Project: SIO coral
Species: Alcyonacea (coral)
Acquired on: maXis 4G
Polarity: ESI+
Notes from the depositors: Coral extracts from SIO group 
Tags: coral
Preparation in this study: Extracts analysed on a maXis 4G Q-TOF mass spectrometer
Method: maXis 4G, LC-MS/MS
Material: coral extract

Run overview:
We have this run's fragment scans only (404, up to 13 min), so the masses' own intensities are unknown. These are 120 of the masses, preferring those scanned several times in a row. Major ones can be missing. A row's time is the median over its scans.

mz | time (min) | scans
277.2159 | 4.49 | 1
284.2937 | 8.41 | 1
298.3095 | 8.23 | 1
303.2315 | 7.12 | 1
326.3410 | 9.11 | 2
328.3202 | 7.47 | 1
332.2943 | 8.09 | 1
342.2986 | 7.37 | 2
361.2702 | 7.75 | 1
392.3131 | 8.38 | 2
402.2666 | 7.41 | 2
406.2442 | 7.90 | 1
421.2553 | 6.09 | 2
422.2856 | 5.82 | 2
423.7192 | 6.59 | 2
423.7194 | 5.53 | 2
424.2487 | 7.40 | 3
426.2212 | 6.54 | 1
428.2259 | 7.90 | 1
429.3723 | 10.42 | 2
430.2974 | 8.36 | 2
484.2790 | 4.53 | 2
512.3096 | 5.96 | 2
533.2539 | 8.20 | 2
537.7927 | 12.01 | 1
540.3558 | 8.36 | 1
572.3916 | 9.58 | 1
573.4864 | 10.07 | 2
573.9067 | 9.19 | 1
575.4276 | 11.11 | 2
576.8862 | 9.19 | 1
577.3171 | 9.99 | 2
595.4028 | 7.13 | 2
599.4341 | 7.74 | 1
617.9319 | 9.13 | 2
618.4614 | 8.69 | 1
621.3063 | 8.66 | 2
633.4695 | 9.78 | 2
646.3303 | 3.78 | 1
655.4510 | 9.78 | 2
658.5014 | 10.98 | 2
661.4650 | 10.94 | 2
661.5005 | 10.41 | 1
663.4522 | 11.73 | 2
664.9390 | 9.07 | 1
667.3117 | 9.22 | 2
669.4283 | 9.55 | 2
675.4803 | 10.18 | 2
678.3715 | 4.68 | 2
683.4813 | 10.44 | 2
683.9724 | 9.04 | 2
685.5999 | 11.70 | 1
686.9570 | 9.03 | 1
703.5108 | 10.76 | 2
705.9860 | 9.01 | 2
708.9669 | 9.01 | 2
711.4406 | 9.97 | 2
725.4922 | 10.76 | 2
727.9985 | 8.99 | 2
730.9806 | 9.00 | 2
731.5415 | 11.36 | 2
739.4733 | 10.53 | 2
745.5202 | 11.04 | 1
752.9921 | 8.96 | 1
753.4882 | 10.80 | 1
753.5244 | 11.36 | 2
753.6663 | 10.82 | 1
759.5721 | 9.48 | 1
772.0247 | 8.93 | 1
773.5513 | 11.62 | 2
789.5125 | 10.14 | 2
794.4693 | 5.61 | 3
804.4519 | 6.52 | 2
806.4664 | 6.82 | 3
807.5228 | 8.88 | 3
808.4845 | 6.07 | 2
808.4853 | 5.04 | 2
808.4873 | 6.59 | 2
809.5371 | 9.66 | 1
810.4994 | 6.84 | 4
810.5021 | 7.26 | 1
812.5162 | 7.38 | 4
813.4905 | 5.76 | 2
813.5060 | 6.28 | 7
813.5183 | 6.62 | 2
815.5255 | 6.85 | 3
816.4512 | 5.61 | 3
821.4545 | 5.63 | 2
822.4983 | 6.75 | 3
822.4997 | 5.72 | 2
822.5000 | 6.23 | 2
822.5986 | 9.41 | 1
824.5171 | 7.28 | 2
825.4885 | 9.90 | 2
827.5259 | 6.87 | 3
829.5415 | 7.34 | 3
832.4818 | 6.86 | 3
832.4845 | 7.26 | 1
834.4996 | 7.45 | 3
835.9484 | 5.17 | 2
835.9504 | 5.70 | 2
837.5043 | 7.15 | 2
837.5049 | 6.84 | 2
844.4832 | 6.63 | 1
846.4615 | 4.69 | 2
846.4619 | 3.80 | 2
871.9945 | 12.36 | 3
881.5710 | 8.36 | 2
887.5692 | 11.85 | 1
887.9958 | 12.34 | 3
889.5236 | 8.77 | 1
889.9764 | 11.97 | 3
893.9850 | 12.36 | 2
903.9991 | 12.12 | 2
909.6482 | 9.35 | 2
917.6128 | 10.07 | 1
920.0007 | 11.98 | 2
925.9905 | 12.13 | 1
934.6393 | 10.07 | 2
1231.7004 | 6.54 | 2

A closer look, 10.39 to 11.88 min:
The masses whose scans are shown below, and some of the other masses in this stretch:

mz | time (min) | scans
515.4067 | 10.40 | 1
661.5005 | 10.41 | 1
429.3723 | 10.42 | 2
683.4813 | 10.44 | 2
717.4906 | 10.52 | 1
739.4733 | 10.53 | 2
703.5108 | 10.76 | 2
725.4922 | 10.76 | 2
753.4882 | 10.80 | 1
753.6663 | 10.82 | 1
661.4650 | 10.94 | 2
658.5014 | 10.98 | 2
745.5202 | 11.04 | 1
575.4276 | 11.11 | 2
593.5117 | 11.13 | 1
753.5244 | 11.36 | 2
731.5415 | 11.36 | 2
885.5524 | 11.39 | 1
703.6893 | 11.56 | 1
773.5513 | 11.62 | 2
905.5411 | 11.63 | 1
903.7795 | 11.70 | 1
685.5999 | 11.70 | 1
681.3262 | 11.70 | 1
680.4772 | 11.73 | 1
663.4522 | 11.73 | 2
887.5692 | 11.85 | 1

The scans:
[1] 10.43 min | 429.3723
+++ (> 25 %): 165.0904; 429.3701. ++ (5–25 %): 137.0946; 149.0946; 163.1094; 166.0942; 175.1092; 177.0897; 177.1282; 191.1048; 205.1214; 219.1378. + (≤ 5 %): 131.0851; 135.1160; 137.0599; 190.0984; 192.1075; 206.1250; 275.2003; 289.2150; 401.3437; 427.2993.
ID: Composition C29H49O2+; not identified further. Confidence 0.99.
Fragment ions: 131.0851 = C10H11+ | 135.1160 = C10H15+ | 137.0599 = C8H9O2+ | 165.0904 = C10H13O2+ | 177.0897 = C11H13O2+ | 205.1214 = C13H17O2+ | 219.1378 = C14H19O2+ | 275.2003 = C18H27O2+ | 289.2150 = C19H29O2+ | 429.3701 = C29H49O2+ precursor

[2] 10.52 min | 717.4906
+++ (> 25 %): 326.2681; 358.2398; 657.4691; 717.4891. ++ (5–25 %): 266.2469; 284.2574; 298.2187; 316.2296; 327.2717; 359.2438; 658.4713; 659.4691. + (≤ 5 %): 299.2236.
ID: Best ion formula, uncertain: C38H73N2O6S2+. Confidence 0.51.
Fragment ions: 266.2469 = C17H32NO+ | 284.2574 = C17H34NO2+ | 298.2187 = C17H32NOS+ | 316.2296 = C17H34NO2S+ | 326.2681 = C19H36NO3+ | 358.2398 = C19H36NO3S+ | 657.4691 = C36H69N2O4S2+ loss of C2H4O2 | 659.4691 = C37H71O5S2+ loss of CH2N2O | 717.4891 = C38H73N2O6S2+ precursor

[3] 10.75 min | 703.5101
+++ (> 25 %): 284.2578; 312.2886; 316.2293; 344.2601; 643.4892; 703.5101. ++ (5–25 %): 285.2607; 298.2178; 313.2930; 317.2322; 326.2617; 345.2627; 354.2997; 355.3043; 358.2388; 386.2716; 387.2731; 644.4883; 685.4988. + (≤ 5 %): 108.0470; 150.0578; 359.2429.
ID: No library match. No confident formula. Mass differences fit H2O to 685.4988, C2H4O2 to 643.4892.

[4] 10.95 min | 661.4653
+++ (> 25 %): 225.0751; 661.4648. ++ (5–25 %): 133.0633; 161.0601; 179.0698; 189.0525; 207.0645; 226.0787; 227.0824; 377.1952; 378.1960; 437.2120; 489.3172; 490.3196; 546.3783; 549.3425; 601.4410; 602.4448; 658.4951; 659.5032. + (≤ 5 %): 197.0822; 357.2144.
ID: Best ion formula, uncertain: C37H66NaO8+. Confidence 0.65.
Fragment ions: 161.0601 = C10H9O2+ | 179.0698 = C10H11O3+ | 189.0525 = C9H10NaO3+ | 207.0645 = C11H11O4+ | 225.0751 = C11H13O5+ | 437.2120 = C21H34NaO8+ | 489.3172 = C27H46NaO6+ | 601.4410 = C35H62NaO6+ loss of C2H4O2 | 661.4648 = C37H66NaO8+ precursor

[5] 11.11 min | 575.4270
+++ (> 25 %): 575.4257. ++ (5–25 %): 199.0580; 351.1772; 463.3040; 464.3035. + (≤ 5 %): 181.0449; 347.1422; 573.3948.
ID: Best ion formula, uncertain: C33H60NaO6+. Confidence 0.71.
Possible structures for C33H60O6 [M+Na]+ (probability): tris(2-ethylhexyl) cyclohexane-1,2,4-tricarboxylate, CCCCC(CC)COC(=O)C1CCC(C(=O)OCC(CC)CCCC)C(C(=O)OCC(CC)CCCC)C1, p=0.05 | tris(2-ethylhexyl) cyclohexane-1,3,5-tricarboxylate, CCCCC(CC)COC(=O)C1CC(C(=O)OCC(CC)CCCC)CC(C(=O)OCC(CC)CCCC)C1, p=0.04 | tris(6-methylheptyl) cyclohexane-1,2,4-tricarboxylate, CC(C)CCCCCOC(=O)C1CCC(C(=O)OCCCCCC(C)C)C(C(=O)OCCCCCC(C)C)C1, p=0.03 | not listed, p=0.88
Fragment ions: 199.0580 = C7H12NaO5+ | 351.1772 = C17H28NaO6+ | 463.3040 = C25H44NaO6+ | 575.4257 = C33H60NaO6+ precursor

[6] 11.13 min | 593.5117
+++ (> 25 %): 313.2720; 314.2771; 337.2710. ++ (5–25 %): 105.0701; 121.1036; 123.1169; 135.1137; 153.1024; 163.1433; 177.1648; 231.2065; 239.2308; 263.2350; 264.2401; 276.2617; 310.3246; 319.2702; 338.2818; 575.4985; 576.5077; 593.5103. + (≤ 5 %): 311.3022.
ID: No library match. Formula candidates: C35H70NaO5+, score 0.09. Mass differences fit H2O to 575.4985. Fragments with one fitting formula: 163.1433 C7H19N2O2+, 153.1024 C8H13N2O+, 123.1169 C9H15+, 105.0701 C8H9+.

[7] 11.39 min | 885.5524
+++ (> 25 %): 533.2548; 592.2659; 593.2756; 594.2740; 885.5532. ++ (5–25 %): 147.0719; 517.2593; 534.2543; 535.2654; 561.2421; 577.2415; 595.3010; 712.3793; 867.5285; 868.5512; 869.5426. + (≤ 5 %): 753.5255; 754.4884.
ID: Likely formula C55H72N4O6 ([M+H]+, ion C55H73N4O6+). This scan alone may not settle the call. Confidence 0.70.
Possible structures for C55H72N4O6 [M+H]+ (probability): Pheophytin-b, C=Cc1c(C)c2cc3nc(c4c5[nH]c(cc6nc(cc1[nH]2)C(C=O)=C6CC)c(C)c5C(=O)C4C(=O)OC)C(CCC(=O)OCC=C(C)CCCC(C)CCCC(C)CCCC(C)C)C3C, p=0.14 | C=CC1=C(C)c2cc3[nH]c(c4c5nc(cc6[nH]c(cc1n2)c(C=O)c6CC)C(C)=C5C(=O)C4C(=O)OC)C(CCC(=O)OCC=C(C)CCCC(C)CCCC(C)CCCC(C)C)C3C, p=0.06 | CCC1=C(C)c2cc3[nH]c(cc4nc(c5c6[nH]c(cc1n2)c(C)c6C(O)=C5C(=O)OC)C(CCC(=O)OCC=C(C)CCCC(C)CCCC(C)CCCC(C)C)=C4C)c(C)c3C(C)=O, p=0.03 | C=CC1=C(CO)c2cc3[nH]c(cc4nc(c5c6[nH]c(cc1n2)c(C)c6C(O)=C5C(=O)OC)C(CCC(=O)OCC=C(C)CCCC(C)CCCC(C)CCCC(C)C)C4C)c(C)c3C=C, p=0.03 | C=Cc1c(C=O)c2cc3nc(c4c5[nH]c(cc6nc(cc1[nH]2)C(C)=C6CC)c(C)c5C(O)=C4C(=O)OC)C(CCC(=O)OCC=C(C)CCCC(C)CCCC(C)CCCC(C)C)C3C, p=0.03 | not listed, p=0.71
Fragment ions: 533.2548 = C33H33N4O3+ | 534.2543 = C39H34O2+• | 577.2415 = C34H33N4O5+ | 592.2659 = C37H38NO6+ | 593.2756 = C35H37N4O5+ | 594.2740 = C41H38O4+• | 595.3010 = C38H43O6+ | 885.5532 = C55H73N4O6+ precursor

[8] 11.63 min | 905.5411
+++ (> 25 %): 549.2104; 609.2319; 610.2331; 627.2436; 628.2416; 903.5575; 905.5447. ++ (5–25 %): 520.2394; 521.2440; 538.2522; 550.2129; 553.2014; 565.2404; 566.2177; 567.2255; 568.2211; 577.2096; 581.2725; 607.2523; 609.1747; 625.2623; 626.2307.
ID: Best ion formula, uncertain: C54H73N4O8+. Confidence 0.59.
Fragment ions: 521.2440 = C33H33N2O4+ | 538.2522 = C29H36N3O7+ | 549.2104 = C32H29N4O5+ | 566.2177 = C34H32NO7+ | 567.2255 = C34H33NO7+• | 577.2096 = C35H31NO7+• | 581.2725 = C34H37N4O5+ | 607.2523 = C35H35N4O6+ | 609.2319 = C34H33N4O7+ | 625.2623 = C35H37N4O7+ | 627.2436 = C34H35N4O8+ | 905.5447 = C54H73N4O8+ precursor

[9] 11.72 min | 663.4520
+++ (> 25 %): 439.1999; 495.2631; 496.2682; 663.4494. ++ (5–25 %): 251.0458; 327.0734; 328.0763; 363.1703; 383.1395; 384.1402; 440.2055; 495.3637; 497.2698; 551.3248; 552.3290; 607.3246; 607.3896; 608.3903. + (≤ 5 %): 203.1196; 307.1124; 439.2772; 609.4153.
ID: Likely Tris(2,4-di-tert-butylphenyl)phosphate, CC(C)(C)c1ccc(OP(=O)(Oc2ccc(C(C)(C)C)cc2C(C)(C)C)Oc2ccc(C(C)(C)C)cc2C(C)(C)C)c(C(C)(C)C)c1 (C42H63O4P, [M+H]+). Confidence 0.82. Class: Organic phosphoric acids and derivatives.
Possible structures for C42H63O4P [M+H]+ (probability): Tris(2,4-di-tert-butylphenyl)phosphate, CC(C)(C)c1ccc(OP(=O)(Oc2ccc(C(C)(C)C)cc2C(C)(C)C)Oc2ccc(C(C)(C)C)cc2C(C)(C)C)c(C(C)(C)C)c1, p=0.82 | not listed, p=0.18
Fragment ions: 251.0458 = C12H12O4P+ | 363.1703 = C20H28O4P+ | 383.1395 = C22H24O4P+ | 439.1999 = C26H32O4P+ | 495.2631 = C30H40O4P+ | 551.3248 = C34H48O4P+ | 607.3896 = C38H56O4P+ loss of C4H8 | 663.4494 = C42H64O4P+ precursor

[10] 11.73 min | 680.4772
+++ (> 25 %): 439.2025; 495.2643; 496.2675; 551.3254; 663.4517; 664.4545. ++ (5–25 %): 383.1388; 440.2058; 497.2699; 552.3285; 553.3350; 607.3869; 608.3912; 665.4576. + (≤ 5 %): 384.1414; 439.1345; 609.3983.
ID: Appears at about the same time as scan 9, and the two masses fit one molecule, C42H63O4P, as [M+H]+ there and [M+NH4]+ here. Likely Tris(2,4-di-tert-butylphenyl)phosphate, CC(C)(C)c1ccc(OP(=O)(Oc2ccc(C(C)(C)C)cc2C(C)(C)C)Oc2ccc(C(C)(C)C)cc2C(C)(C)C)c(C(C)(C)C)c1 (C42H63O4P, [M+NH4]+). Confidence 0.79. Class: Organic phosphoric acids and derivatives.
Possible structures for C42H63O4P [M+NH4]+ (probability): Tris(2,4-di-tert-butylphenyl)phosphate, CC(C)(C)c1ccc(OP(=O)(Oc2ccc(C(C)(C)C)cc2C(C)(C)C)Oc2ccc(C(C)(C)C)cc2C(C)(C)C)c(C(C)(C)C)c1, p=0.79 | not listed, p=0.21
Fragment ions: 383.1388 = C22H24O4P+ | 439.2025 = C26H32O4P+ | 495.2643 = C30H40O4P+ | 551.3254 = C34H48O4P+ | 607.3869 = C38H56O4P+ loss of C4H11N | 663.4517 = C42H64O4P+ loss of NH3

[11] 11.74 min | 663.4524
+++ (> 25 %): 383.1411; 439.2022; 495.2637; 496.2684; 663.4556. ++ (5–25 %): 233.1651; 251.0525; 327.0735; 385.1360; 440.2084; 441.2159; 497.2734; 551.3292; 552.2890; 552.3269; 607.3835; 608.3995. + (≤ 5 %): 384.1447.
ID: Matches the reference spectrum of Tris(2,4-di-tert-butylphenyl)phosphate. Formula C42H63O4P, ion [M+H]+, structure CC(C)(C)c1ccc(OP(=O)(Oc2ccc(C(C)(C)C)cc2C(C)(C)C)Oc2ccc(C(C)(C)C)cc2C(C)(C)C)c(C(C)(C)C)c1. Class: Organic acids and derivatives / Organic phosphoric acids and derivatives.
Fragment ions: 383.1411 = C22H24O4P+ | 439.2022 = C26H32O4P+ | 441.2159 = C26H34O4P+ | 495.2637 = C30H40O4P+ | 551.3292 = C34H48O4P+ | 608.3995 = C38H57O4P+• | 663.4556 = C42H64O4P+ precursor

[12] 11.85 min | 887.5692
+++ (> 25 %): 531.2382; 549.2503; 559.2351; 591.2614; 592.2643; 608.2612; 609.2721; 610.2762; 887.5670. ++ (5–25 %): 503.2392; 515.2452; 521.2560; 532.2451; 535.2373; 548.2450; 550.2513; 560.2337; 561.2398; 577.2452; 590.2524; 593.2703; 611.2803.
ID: Best ion formula, uncertain: C55H75N4O6+. This scan alone may not settle the call. Confidence 0.64.
Possible structures for C55H74N4O6 [M+H]+ (probability): Bacteriochlorophyll B, CC=C1c2cc3[nH]c4c(c3C)C(=O)C(C(=O)OC)c4c3nc(cc4[nH]c(cc(n2)C1C)c(C(C)=O)c4C)C(C)C3CCC(=O)OCC=C(C)CCCC(C)CCCC(C)CCCC(C)C, p=0.20 | not listed, p=0.80
Fragment ions: 503.2392 = C31H35O6+ | 515.2452 = C33H31N4O2+ | 531.2382 = C33H31N4O3+ | 549.2503 = C33H33N4O4+ | 559.2351 = C34H31N4O4+ | 577.2452 = C34H33N4O5+ | 590.2524 = C37H36NO6+ | 591.2614 = C35H35N4O5+ | 608.2612 = C35H36N4O6+• | 609.2721 = C35H37N4O6+ | 887.5670 = C55H75N4O6+ precursor

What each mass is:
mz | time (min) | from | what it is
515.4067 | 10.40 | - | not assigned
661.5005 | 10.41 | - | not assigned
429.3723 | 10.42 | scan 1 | C29H49O2+
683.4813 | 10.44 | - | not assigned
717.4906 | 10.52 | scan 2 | tentatively C38H73N2O6S2+
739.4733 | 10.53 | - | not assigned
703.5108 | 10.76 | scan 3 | not assigned
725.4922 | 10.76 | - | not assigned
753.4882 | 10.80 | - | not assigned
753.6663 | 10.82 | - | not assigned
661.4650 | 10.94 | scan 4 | tentatively C37H66NaO8+
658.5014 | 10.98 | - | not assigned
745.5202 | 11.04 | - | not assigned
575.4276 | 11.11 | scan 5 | tentatively C33H60NaO6+
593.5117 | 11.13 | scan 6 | not assigned
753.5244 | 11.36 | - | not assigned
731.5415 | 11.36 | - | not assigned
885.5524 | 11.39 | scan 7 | probably C55H72N4O6 [M+H]+
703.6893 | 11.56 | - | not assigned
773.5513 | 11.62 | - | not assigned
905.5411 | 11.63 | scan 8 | tentatively C54H73N4O8+
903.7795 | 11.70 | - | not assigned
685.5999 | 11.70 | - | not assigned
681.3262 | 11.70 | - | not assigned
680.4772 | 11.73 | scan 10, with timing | probably [M+NH4]+ of the molecule that gives 663.4522 (likely Tris(2,4-di-tert-butylphenyl)phosphate), usually a lab contaminant
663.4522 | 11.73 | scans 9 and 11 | likely Tris(2,4-di-tert-butylphenyl)phosphate, C42H63O4P [M+H]+, usually a lab contaminant
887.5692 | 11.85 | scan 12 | tentatively C55H75N4O6+

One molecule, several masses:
- At 11.73 min, 2 masses probably come from one molecule, likely Tris(2,4-di-tert-butylphenyl)phosphate (C42H63O4P), usually a lab contaminant: 663.4522 [M+H]+ and 680.4772 [M+NH4]+.